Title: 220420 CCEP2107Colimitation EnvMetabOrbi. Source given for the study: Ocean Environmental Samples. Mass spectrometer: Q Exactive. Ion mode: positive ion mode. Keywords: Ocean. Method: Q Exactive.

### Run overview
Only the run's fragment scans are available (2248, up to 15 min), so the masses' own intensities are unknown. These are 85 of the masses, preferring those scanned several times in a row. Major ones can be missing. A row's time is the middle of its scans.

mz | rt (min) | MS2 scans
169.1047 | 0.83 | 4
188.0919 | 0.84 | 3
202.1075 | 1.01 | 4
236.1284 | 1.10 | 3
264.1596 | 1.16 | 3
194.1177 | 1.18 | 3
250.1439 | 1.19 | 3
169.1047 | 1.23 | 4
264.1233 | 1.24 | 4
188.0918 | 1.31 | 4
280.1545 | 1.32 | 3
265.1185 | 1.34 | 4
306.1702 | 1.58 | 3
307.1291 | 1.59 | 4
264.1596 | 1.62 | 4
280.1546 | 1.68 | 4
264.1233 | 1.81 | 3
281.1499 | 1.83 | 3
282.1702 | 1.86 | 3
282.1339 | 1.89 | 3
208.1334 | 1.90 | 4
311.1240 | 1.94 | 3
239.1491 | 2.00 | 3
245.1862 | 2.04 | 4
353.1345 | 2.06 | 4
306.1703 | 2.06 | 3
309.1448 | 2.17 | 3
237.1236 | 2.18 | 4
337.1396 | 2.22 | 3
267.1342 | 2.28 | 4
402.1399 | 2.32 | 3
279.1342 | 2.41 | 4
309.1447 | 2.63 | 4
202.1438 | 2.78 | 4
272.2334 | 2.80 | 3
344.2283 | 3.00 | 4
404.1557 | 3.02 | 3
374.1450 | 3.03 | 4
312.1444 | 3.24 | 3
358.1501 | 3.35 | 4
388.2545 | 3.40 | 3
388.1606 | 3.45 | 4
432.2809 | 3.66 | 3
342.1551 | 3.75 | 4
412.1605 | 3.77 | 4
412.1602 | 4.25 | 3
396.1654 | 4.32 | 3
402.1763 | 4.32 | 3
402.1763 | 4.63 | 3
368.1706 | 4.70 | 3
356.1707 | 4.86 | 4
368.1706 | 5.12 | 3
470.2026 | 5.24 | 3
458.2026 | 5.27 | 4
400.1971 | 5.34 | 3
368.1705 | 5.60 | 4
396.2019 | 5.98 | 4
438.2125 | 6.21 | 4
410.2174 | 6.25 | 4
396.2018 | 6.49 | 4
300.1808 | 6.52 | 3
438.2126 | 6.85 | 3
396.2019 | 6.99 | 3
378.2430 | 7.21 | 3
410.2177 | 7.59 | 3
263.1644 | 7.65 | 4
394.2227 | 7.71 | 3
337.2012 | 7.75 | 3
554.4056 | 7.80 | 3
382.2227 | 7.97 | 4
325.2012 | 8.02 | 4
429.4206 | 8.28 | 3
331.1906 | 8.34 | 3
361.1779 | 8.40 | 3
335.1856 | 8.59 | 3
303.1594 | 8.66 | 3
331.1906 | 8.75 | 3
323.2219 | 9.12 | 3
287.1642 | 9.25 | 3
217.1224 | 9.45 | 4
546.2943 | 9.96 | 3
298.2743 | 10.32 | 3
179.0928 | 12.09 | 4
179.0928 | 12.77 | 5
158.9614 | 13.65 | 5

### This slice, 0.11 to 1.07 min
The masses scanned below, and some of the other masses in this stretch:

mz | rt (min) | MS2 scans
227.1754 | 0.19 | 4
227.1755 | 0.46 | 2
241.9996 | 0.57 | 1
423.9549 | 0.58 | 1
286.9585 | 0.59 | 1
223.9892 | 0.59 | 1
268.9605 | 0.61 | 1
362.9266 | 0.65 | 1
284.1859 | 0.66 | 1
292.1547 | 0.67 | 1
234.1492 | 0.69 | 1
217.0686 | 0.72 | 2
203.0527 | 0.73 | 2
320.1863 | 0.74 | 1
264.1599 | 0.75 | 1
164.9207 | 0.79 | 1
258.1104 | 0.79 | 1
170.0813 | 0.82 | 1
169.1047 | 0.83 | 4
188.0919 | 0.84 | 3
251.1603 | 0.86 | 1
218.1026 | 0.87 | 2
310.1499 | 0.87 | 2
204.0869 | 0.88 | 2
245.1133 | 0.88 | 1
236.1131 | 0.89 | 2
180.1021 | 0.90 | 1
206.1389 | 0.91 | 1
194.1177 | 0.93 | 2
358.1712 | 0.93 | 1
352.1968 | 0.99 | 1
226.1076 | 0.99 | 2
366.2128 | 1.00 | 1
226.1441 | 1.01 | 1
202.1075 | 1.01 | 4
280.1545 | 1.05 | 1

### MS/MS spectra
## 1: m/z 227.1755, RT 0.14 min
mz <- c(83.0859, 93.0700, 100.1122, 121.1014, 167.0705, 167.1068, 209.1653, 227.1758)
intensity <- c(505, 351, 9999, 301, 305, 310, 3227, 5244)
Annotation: Ion formula C12H23N2O2+; adduct and structure open.
Peaks: 83.0859 C6H11+ loss of C6H12N2O2; 100.1122 C6H14N+ loss of C6H9NO2; 209.1653 C12H21N2O+ loss of H2O; 227.1758 C12H23N2O2+ precursor

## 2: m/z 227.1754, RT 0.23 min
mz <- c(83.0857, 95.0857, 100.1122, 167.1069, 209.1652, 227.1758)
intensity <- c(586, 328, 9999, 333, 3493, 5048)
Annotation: Ion formula C12H23N2O2+; adduct and structure open.
Peaks: 83.0857 C6H11+ loss of C6H12N2O2; 100.1122 C6H14N+ loss of C6H9NO2; 209.1652 C12H21N2O+ loss of H2O; 227.1758 C12H23N2O2+ precursor

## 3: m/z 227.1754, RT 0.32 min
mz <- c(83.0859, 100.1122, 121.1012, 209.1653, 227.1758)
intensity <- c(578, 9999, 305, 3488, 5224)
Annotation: Ion formula C12H23N2O2+; adduct and structure open.
Peaks: 83.0859 C6H11+ loss of C6H12N2O2; 100.1122 C6H14N+ loss of C6H9NO2; 209.1653 C12H21N2O+ loss of H2O; 227.1758 C12H23N2O2+ precursor

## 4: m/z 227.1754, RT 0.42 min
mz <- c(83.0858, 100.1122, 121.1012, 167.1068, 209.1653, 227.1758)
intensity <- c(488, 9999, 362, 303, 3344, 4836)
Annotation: Ion formula C12H23N2O2+; adduct and structure open.
Peaks: 83.0858 C6H11+ loss of C6H12N2O2; 100.1122 C6H14N+ loss of C6H9NO2; 209.1653 C12H21N2O+ loss of H2O; 227.1758 C12H23N2O2+ precursor

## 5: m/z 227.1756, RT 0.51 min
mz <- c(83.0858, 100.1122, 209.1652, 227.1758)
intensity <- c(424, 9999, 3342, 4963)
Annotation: Ion formula C12H23N2O2+; adduct and structure open.
Peaks: 83.0858 C6H11+ loss of C6H12N2O2; 100.1122 C6H14N+ loss of C6H9NO2; 209.1652 C12H21N2O+ loss of H2O; 227.1758 C12H23N2O2+ precursor

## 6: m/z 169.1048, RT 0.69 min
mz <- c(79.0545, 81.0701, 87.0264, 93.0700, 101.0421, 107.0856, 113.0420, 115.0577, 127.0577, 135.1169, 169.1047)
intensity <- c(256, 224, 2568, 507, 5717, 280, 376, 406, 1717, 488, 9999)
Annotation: Ion formula C10H17S+; adduct and structure open.
Peaks: 79.0545 C6H7+ loss of C4H10S; 87.0264 C4H7S+ loss of C6H10; 93.0700 C7H9+ loss of C3H8S; 101.0421 C5H9S+ loss of C5H8; 107.0856 C8H11+ loss of C2H6S; 113.0420 C6H9S+ loss of C4H8; 115.0577 C6H11S+ loss of C4H6; 127.0577 C7H11S+ loss of C3H6; 135.1169 C10H15+ loss of H2S; 169.1047 C10H17S+ precursor

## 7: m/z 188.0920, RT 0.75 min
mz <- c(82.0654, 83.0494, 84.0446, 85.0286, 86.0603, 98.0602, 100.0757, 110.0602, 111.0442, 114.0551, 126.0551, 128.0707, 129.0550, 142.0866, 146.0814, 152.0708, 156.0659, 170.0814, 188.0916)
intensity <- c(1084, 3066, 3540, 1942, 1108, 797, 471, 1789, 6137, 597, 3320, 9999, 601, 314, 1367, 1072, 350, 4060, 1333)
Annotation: Ion formula C8H14NO4+; adduct and structure open. Likely class: Organooxygen compounds.
Peaks: 82.0654 C5H8N+ loss of C3H6O4; 83.0494 C5H7O+ loss of C3H7NO3; 84.0446 C4H6NO+ loss of C4H8O3; 85.0286 C4H5O2+ loss of C4H9NO2; 86.0603 C4H8NO+ loss of C4H6O3; 98.0602 C5H8NO+ loss of C3H6O3; 100.0757 C5H10NO+ loss of C3H4O3; 110.0602 C6H8NO+ loss of C2H6O3; 111.0442 C6H7O2+ loss of C2H7NO2; 114.0551 C5H8NO2+ loss of C3H6O2; 126.0551 C6H8NO2+ loss of C2H6O2; 128.0707 C6H10NO2+ loss of C2H4O2; 129.0550 C6H9O3+ loss of C2H5NO; 146.0814 C6H12NO3+ loss of C2H2O; 152.0708 C8H10NO2+ loss of 2 H2O; 170.0814 C8H12NO3+ loss of H2O; 188.0916 C8H14NO4+ precursor

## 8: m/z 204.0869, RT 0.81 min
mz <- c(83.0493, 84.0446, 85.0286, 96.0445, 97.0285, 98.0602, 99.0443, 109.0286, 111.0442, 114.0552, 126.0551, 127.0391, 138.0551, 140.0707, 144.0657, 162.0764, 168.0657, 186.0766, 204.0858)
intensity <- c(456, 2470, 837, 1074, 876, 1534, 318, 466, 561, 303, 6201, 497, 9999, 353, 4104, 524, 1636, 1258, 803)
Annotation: Ion formula C8H14NO5+; adduct and structure open. May be an in-source fragment.
Peaks: 83.0493 C5H7O+ loss of C3H7NO4; 84.0446 C4H6NO+ loss of C4H8O4; 85.0286 C4H5O2+ loss of C4H9NO3; 96.0445 C5H6NO+ loss of C3H8O4; 97.0285 C5H5O2+ loss of C3H9NO3; 98.0602 C5H8NO+ loss of C3H6O4; 109.0286 C6H5O2+; 111.0442 C6H7O2+ loss of C2H7NO3; 126.0551 C6H8NO2+ loss of C2H6O3; 127.0391 C6H7O3+ loss of C2H7NO2; 138.0551 C7H8NO2+; 144.0657 C6H10NO3+ loss of C2H4O2; 162.0764 C6H12NO4+ loss of C2H2O; 168.0657 C8H10NO3+ loss of 2 H2O; 186.0766 C8H12NO4+ loss of H2O; 204.0858 C8H14NO5+ precursor

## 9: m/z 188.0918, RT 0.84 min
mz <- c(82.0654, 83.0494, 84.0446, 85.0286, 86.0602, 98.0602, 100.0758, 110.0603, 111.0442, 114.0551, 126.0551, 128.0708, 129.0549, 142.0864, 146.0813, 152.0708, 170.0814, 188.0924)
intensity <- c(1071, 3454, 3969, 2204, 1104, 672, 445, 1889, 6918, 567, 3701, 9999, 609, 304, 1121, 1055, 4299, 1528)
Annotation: Ion formula C8H14NO4+; adduct and structure open. Likely class: Organooxygen compounds.
Peaks: 82.0654 C5H8N+ loss of C3H6O4; 83.0494 C5H7O+ loss of C3H7NO3; 84.0446 C4H6NO+ loss of C4H8O3; 85.0286 C4H5O2+ loss of C4H9NO2; 86.0602 C4H8NO+ loss of C4H6O3; 98.0602 C5H8NO+ loss of C3H6O3; 100.0758 C5H10NO+ loss of C3H4O3; 110.0603 C6H8NO+ loss of C2H6O3; 111.0442 C6H7O2+ loss of C2H7NO2; 114.0551 C5H8NO2+ loss of C3H6O2; 126.0551 C6H8NO2+ loss of C2H6O2; 128.0708 C6H10NO2+ loss of C2H4O2; 129.0549 C6H9O3+ loss of C2H5NO; 146.0813 C6H12NO3+ loss of C2H2O; 152.0708 C8H10NO2+ loss of 2 H2O; 170.0814 C8H12NO3+ loss of H2O; 188.0924 C8H14NO4+ precursor

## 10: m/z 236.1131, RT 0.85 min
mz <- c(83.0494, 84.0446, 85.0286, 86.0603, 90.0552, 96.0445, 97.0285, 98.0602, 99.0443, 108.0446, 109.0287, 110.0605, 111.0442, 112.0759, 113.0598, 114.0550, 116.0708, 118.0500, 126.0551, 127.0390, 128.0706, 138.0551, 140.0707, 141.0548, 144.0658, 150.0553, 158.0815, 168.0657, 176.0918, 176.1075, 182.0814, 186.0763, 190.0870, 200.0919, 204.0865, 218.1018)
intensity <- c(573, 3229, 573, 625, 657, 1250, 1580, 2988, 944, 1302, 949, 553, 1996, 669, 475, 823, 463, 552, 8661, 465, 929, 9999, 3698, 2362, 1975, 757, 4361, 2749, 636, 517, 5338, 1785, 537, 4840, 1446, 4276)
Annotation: Likely Methyl 2-acetamido-2-deoxy-glucopyranoside, COC1OC(CO)C(O)C(O)C1NC(C)=O or a close isomer (C9H17NO6, [M+H]+). Likely class: Organooxygen compounds.
Peaks: 83.0494 C5H7O+ loss of C4H11NO5; 84.0446 C4H6NO+ loss of C5H12O5; 85.0286 C4H5O2+ loss of C5H13NO4; 86.0603 C4H8NO+ loss of C5H10O5; 90.0552 C3H8NO2+ loss of C6H10O4; 96.0445 C5H6NO+; 97.0285 C5H5O2+; 98.0602 C5H8NO+ loss of C4H10O5; 99.0443 C5H7O2+ loss of C4H11NO4; 108.0446 C6H6NO+; 109.0287 C6H5O2+; 110.0605 C6H8NO+; 111.0442 C6H7O2+; 112.0759 C6H10NO+ loss of C3H8O5; 113.0598 C6H9O2+ loss of C3H9NO4; 114.0550 C5H8NO2+ loss of C4H10O4; 116.0708 C5H10NO2+ loss of C4H8O4; 118.0500 C4H8NO3+ loss of C5H10O3; 126.0551 C6H8NO2+; 127.0390 C6H7O3+; 128.0706 C6H10NO2+ loss of C3H8O4; 138.0551 C7H8NO2+; 140.0707 C7H10NO2+; 141.0548 C7H9O3+; 144.0658 C6H10NO3+ loss of C3H8O3; 150.0553 C8H8NO2+; 158.0815 C7H12NO3+ loss of C2H6O3; 168.0657 C8H10NO3+; 176.0918 C7H14NO4+ loss of C2H4O2; 182.0814 C9H12NO3+ loss of 3 H2O; 186.0763 C8H12NO4+; 200.0919 C9H14NO4+ loss of 2 H2O; 204.0865 C8H14NO5+ loss of CH4O; 218.1018 C9H16NO5+ loss of H2O

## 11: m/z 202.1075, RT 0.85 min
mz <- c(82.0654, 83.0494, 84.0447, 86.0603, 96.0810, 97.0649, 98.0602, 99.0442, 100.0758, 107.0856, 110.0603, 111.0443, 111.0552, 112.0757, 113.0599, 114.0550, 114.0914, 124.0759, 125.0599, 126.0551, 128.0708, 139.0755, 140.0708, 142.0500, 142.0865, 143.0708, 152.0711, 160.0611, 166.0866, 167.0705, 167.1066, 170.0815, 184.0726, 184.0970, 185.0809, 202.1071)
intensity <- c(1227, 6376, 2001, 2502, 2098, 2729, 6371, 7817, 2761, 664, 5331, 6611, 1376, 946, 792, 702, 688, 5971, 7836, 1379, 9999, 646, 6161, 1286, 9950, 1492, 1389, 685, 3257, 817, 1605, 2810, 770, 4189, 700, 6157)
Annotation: Ion formula C9H16NO4+; adduct and structure open.
Peaks: 82.0654 C5H8N+ loss of C4H8O4; 83.0494 C5H7O+ loss of C4H9NO3; 84.0447 C4H6NO+ loss of C5H10O3; 86.0603 C4H8NO+ loss of C5H8O3; 96.0810 C6H10N+ loss of C3H6O4; 97.0649 C6H9O+ loss of C3H7NO3; 98.0602 C5H8NO+ loss of C4H8O3; 99.0442 C5H7O2+ loss of C4H9NO2; 100.0758 C5H10NO+ loss of C4H6O3; 107.0856 C8H11+ loss of CH5NO4; 110.0603 C6H8NO+ loss of C3H8O3; 111.0443 C6H7O2+ loss of C3H9NO2; 112.0757 C6H10NO+ loss of C3H6O3; 113.0599 C6H9O2+ loss of C3H7NO2; 114.0550 C5H8NO2+ loss of C4H8O2; 114.0914 C6H12NO+ loss of C3H4O3; 124.0759 C7H10NO+ loss of C2H6O3; 125.0599 C7H9O2+ loss of C2H7NO2; 126.0551 C6H8NO2+ loss of C3H8O2; 128.0708 C6H10NO2+ loss of C3H6O2; 139.0755 C8H11O2+ loss of CH5NO2; 140.0708 C7H10NO2+ loss of C2H6O2; 142.0500 C6H8NO3+ loss of C3H8O; 142.0865 C7H12NO2+ loss of C2H4O2; 143.0708 C7H11O3+ loss of C2H5NO; 152.0711 C8H10NO2+; 160.0611 C6H10NO4+ loss of C3H6; 166.0866 C9H12NO2+ loss of 2 H2O; 167.0705 C9H11O3+ loss of H2O + NH3; 170.0815 C8H12NO3+ loss of CH4O; 184.0970 C9H14NO3+ loss of H2O; 185.0809 C9H13O4+ loss of NH3; 202.1071 C9H16NO4+ precursor

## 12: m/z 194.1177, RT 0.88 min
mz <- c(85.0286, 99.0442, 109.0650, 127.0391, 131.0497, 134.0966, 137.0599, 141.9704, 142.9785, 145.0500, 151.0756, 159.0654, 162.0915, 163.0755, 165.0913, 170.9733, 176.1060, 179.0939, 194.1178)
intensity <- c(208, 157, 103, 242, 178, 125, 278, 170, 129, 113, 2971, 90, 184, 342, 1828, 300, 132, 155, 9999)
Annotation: Ion formula C11H16NO2+; adduct and structure open. Likely class: Tetrahydroisoquinolines.
Peaks: 85.0286 C4H5O2+ loss of C7H11N; 99.0442 C5H7O2+ loss of C6H9N; 131.0497 C9H7O+; 134.0966 C9H12N+ loss of C2H4O2; 137.0599 C8H9O2+ loss of C3H7N; 151.0756 C9H11O2+ loss of C2H5N; 162.0915 C10H12NO+ loss of CH4O; 163.0755 C10H11O2+ loss of CH5N; 165.0913 C10H13O2+ loss of CH3N; 194.1178 C11H16NO2+ precursor

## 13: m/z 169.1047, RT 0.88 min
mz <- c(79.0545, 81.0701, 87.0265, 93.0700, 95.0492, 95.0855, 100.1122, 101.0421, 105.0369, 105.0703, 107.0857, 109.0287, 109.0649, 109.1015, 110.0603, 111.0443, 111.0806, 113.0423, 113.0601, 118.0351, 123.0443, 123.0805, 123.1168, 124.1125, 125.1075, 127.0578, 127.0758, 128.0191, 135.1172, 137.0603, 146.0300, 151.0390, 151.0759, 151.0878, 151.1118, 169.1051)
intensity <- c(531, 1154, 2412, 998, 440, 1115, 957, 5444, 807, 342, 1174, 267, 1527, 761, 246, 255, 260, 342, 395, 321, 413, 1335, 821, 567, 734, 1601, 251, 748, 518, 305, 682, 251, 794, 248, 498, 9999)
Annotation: Ion formula C10H17S+; adduct and structure open.
Peaks: 79.0545 C6H7+ loss of C4H10S; 81.0701 C6H9+ loss of C4H8S; 87.0265 C4H7S+ loss of C6H10; 93.0700 C7H9+ loss of C3H8S; 95.0855 C7H11+ loss of C3H6S; 101.0421 C5H9S+ loss of C5H8; 105.0703 C8H9+; 107.0857 C8H11+ loss of C2H6S; 109.1015 C8H13+ loss of C2H4S; 113.0423 C6H9S+ loss of C4H8; 123.1168 C9H15+ loss of CH2S; 127.0578 C7H11S+ loss of C3H6; 135.1172 C10H15+ loss of H2S; 169.1051 C10H17S+ precursor

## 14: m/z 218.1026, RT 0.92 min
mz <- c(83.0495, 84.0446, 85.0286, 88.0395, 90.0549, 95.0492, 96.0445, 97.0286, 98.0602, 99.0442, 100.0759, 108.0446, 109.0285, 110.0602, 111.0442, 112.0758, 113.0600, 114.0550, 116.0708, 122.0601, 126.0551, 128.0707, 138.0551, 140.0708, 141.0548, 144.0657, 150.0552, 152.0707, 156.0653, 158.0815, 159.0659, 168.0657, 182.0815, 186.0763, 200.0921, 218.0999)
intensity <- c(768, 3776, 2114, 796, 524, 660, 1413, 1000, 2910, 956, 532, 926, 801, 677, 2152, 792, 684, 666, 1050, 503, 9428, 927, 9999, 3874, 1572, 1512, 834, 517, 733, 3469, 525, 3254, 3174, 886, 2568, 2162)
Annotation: Comes out with scan 10, and together they fit one molecule, C9H17NO6, as [M+H]+ there and [M+H-H2O]+ here. That would make the ion C9H16NO5+.
Peaks: 83.0495 C5H7O+ loss of C4H9NO4; 84.0446 C4H6NO+ loss of C5H10O4; 85.0286 C4H5O2+ loss of C5H11NO3; 88.0395 C3H6NO2+ loss of C6H10O3; 90.0549 C3H8NO2+ loss of C6H8O3; 95.0492 C6H7O+ loss of C3H9NO4; 96.0445 C5H6NO+ loss of C4H10O4; 97.0286 C5H5O2+ loss of C4H11NO3; 98.0602 C5H8NO+ loss of C4H8O4; 99.0442 C5H7O2+ loss of C4H9NO3; 100.0759 C5H10NO+ loss of C4H6O4; 108.0446 C6H6NO+; 109.0285 C6H5O2+; 110.0602 C6H8NO+ loss of C3H8O4; 111.0442 C6H7O2+ loss of C3H9NO3; 112.0758 C6H10NO+ loss of C3H6O4; 113.0600 C6H9O2+ loss of C3H7NO3; 114.0550 C5H8NO2+ loss of C4H8O3; 116.0708 C5H10NO2+ loss of C4H6O3; 122.0601 C7H8NO+; 126.0551 C6H8NO2+ loss of C3H8O3; 128.0707 C6H10NO2+ loss of C3H6O3; 138.0551 C7H8NO2+; 140.0708 C7H10NO2+ loss of C2H6O3; 141.0548 C7H9O3+ loss of C2H7NO2; 144.0657 C6H10NO3+ loss of C3H6O2; 150.0552 C8H8NO2+; 152.0707 C8H10NO2+; 156.0653 C7H10NO3+ loss of C2H6O2; 158.0815 C7H12NO3+ loss of C2H4O2; 159.0659 C7H11O4+ loss of C2H5NO; 168.0657 C8H10NO3+; 182.0815 C9H12NO3+ loss of 2 H2O; 186.0763 C8H12NO4+ loss of CH4O; 200.0921 C9H14NO4+ loss of H2O

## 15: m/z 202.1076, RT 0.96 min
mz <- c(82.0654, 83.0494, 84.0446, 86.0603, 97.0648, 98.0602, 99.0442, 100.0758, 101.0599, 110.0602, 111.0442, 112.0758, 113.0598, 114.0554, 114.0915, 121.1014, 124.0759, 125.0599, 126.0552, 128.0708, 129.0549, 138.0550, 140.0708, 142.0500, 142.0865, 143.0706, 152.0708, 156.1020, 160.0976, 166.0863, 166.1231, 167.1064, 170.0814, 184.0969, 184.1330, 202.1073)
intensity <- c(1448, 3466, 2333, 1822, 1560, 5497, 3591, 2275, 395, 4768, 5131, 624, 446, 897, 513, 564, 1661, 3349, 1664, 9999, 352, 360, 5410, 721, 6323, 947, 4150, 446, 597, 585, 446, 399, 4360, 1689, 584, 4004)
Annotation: Ion formula C9H16NO4+; adduct and structure open.
Peaks: 82.0654 C5H8N+ loss of C4H8O4; 83.0494 C5H7O+ loss of C4H9NO3; 84.0446 C4H6NO+ loss of C5H10O3; 86.0603 C4H8NO+ loss of C5H8O3; 97.0648 C6H9O+ loss of C3H7NO3; 98.0602 C5H8NO+ loss of C4H8O3; 99.0442 C5H7O2+ loss of C4H9NO2; 100.0758 C5H10NO+ loss of C4H6O3; 110.0602 C6H8NO+ loss of C3H8O3; 111.0442 C6H7O2+ loss of C3H9NO2; 112.0758 C6H10NO+ loss of C3H6O3; 113.0598 C6H9O2+ loss of C3H7NO2; 114.0554 C5H8NO2+ loss of C4H8O2; 114.0915 C6H12NO+ loss of C3H4O3; 124.0759 C7H10NO+ loss of C2H6O3; 125.0599 C7H9O2+ loss of C2H7NO2; 126.0552 C6H8NO2+ loss of C3H8O2; 128.0708 C6H10NO2+ loss of C3H6O2; 140.0708 C7H10NO2+ loss of C2H6O2; 142.0500 C6H8NO3+ loss of C3H8O; 142.0865 C7H12NO2+ loss of C2H4O2; 143.0706 C7H11O3+ loss of C2H5NO; 152.0708 C8H10NO2+; 156.1020 C8H14NO2+ loss of CH2O2; 160.0976 C7H14NO3+ loss of C2H2O; 166.0863 C9H12NO2+ loss of 2 H2O; 170.0814 C8H12NO3+ loss of CH4O; 184.0969 C9H14NO3+ loss of H2O; 202.1073 C9H16NO4+ precursor

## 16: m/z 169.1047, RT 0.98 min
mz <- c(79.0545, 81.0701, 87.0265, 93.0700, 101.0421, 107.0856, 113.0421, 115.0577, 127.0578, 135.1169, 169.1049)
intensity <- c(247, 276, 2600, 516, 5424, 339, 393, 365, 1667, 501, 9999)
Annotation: Ion formula C10H17S+; adduct and structure open.
Peaks: 79.0545 C6H7+ loss of C4H10S; 81.0701 C6H9+ loss of C4H8S; 87.0265 C4H7S+ loss of C6H10; 93.0700 C7H9+ loss of C3H8S; 101.0421 C5H9S+ loss of C5H8; 107.0856 C8H11+ loss of C2H6S; 113.0421 C6H9S+ loss of C4H8; 115.0577 C6H11S+ loss of C4H6; 127.0578 C7H11S+ loss of C3H6; 135.1169 C10H15+ loss of H2S; 169.1049 C10H17S+ precursor

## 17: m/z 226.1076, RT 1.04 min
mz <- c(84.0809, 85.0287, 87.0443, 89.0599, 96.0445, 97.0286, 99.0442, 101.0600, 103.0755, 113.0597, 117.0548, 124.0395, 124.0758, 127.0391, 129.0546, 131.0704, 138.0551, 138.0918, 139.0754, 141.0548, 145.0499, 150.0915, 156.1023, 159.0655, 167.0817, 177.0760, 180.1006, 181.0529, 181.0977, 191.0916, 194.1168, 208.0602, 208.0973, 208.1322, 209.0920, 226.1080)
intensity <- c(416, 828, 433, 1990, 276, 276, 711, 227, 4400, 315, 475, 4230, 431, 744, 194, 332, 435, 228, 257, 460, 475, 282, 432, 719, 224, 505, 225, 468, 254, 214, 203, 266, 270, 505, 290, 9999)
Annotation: Ion C11H16NO4+; neutral C11H15NO4, RDBE 5; structure open.
Peaks: 84.0809 C5H10N+ loss of C6H6O4; 85.0287 C4H5O2+ loss of C7H11NO2; 87.0443 C4H7O2+ loss of C7H9NO2; 89.0599 C4H9O2+ loss of C7H7NO2; 96.0445 C5H6NO+ loss of C6H10O3; 97.0286 C5H5O2+ loss of C6H11NO2; 99.0442 C5H7O2+ loss of C6H9NO2; 101.0600 C5H9O2+ loss of C6H7NO2; 103.0755 C5H11O2+ loss of C6H5NO2; 113.0597 C6H9O2+ loss of C5H7NO2; 117.0548 C5H9O3+ loss of C6H7NO; 124.0395 C6H6NO2+ loss of C5H10O2; 124.0758 C7H10NO+ loss of C4H6O3; 127.0391 C6H7O3+ loss of C5H9NO; 129.0546 C6H9O3+ loss of C5H7NO; 131.0704 C6H11O3+ loss of C5H5NO; 138.0551 C7H8NO2+ loss of C4H8O2; 138.0918 C8H12NO+ loss of C3H4O3; 139.0754 C8H11O2+ loss of C3H5NO2; 141.0548 C7H9O3+ loss of C4H7NO; 145.0499 C6H9O4+ loss of C5H7N; 150.0915 C9H12NO+ loss of C2H4O3; 156.1023 C8H14NO2+ loss of C3H2O2; 159.0655 C7H11O4+ loss of C4H5N; 208.0973 C11H14NO3+ loss of H2O; 226.1080 C11H16NO4+ precursor

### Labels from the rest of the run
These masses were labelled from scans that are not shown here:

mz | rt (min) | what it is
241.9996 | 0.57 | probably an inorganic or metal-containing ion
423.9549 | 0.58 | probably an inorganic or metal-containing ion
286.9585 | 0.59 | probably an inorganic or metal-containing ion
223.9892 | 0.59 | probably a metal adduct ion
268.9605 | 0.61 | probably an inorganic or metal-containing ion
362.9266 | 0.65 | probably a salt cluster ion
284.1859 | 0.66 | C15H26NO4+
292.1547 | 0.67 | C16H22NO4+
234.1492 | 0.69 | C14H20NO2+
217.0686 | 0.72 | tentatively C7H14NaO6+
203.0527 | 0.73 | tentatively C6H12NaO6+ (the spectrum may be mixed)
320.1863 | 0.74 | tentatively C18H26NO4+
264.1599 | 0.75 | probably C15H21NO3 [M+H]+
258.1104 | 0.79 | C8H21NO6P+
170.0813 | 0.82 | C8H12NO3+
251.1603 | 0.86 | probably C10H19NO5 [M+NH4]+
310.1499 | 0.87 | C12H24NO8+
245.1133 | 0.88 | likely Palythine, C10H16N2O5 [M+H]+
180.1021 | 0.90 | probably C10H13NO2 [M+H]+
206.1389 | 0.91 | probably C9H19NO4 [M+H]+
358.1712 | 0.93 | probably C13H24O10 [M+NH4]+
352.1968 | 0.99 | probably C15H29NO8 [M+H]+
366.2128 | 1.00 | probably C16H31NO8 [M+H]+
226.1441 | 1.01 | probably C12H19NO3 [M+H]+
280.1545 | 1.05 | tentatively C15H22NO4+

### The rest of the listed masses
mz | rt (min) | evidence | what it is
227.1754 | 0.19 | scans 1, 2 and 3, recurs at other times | C12H23N2O2+ (perhaps background, or a peak's tail)
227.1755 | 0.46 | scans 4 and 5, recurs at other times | C12H23N2O2+ (perhaps background, or a peak's tail)
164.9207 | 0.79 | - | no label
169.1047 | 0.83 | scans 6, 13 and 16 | C10H17S+
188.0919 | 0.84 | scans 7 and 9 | C8H14NO4+
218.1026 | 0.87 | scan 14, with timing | probably [M+H-H2O]+ of the molecule that gives 236.1131 (likely Methyl 2-acetamido-2-deoxy-glucopyranoside or an isomer)
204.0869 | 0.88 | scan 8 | C8H14NO5+
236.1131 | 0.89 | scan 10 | likely Methyl 2-acetamido-2-deoxy-glucopyranoside or an isomer, C9H17NO6 [M+H]+
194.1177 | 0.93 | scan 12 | C11H16NO2+
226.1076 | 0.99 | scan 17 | C11H16NO4+
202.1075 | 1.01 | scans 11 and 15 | C9H16NO4+

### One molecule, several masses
- At 0.89 min, 2 masses probably come from one molecule, likely Methyl 2-acetamido-2-deoxy-glucopyranoside or an isomer (C9H17NO6): 236.1131 [M+H]+ and 218.1026 [M+H-H2O]+.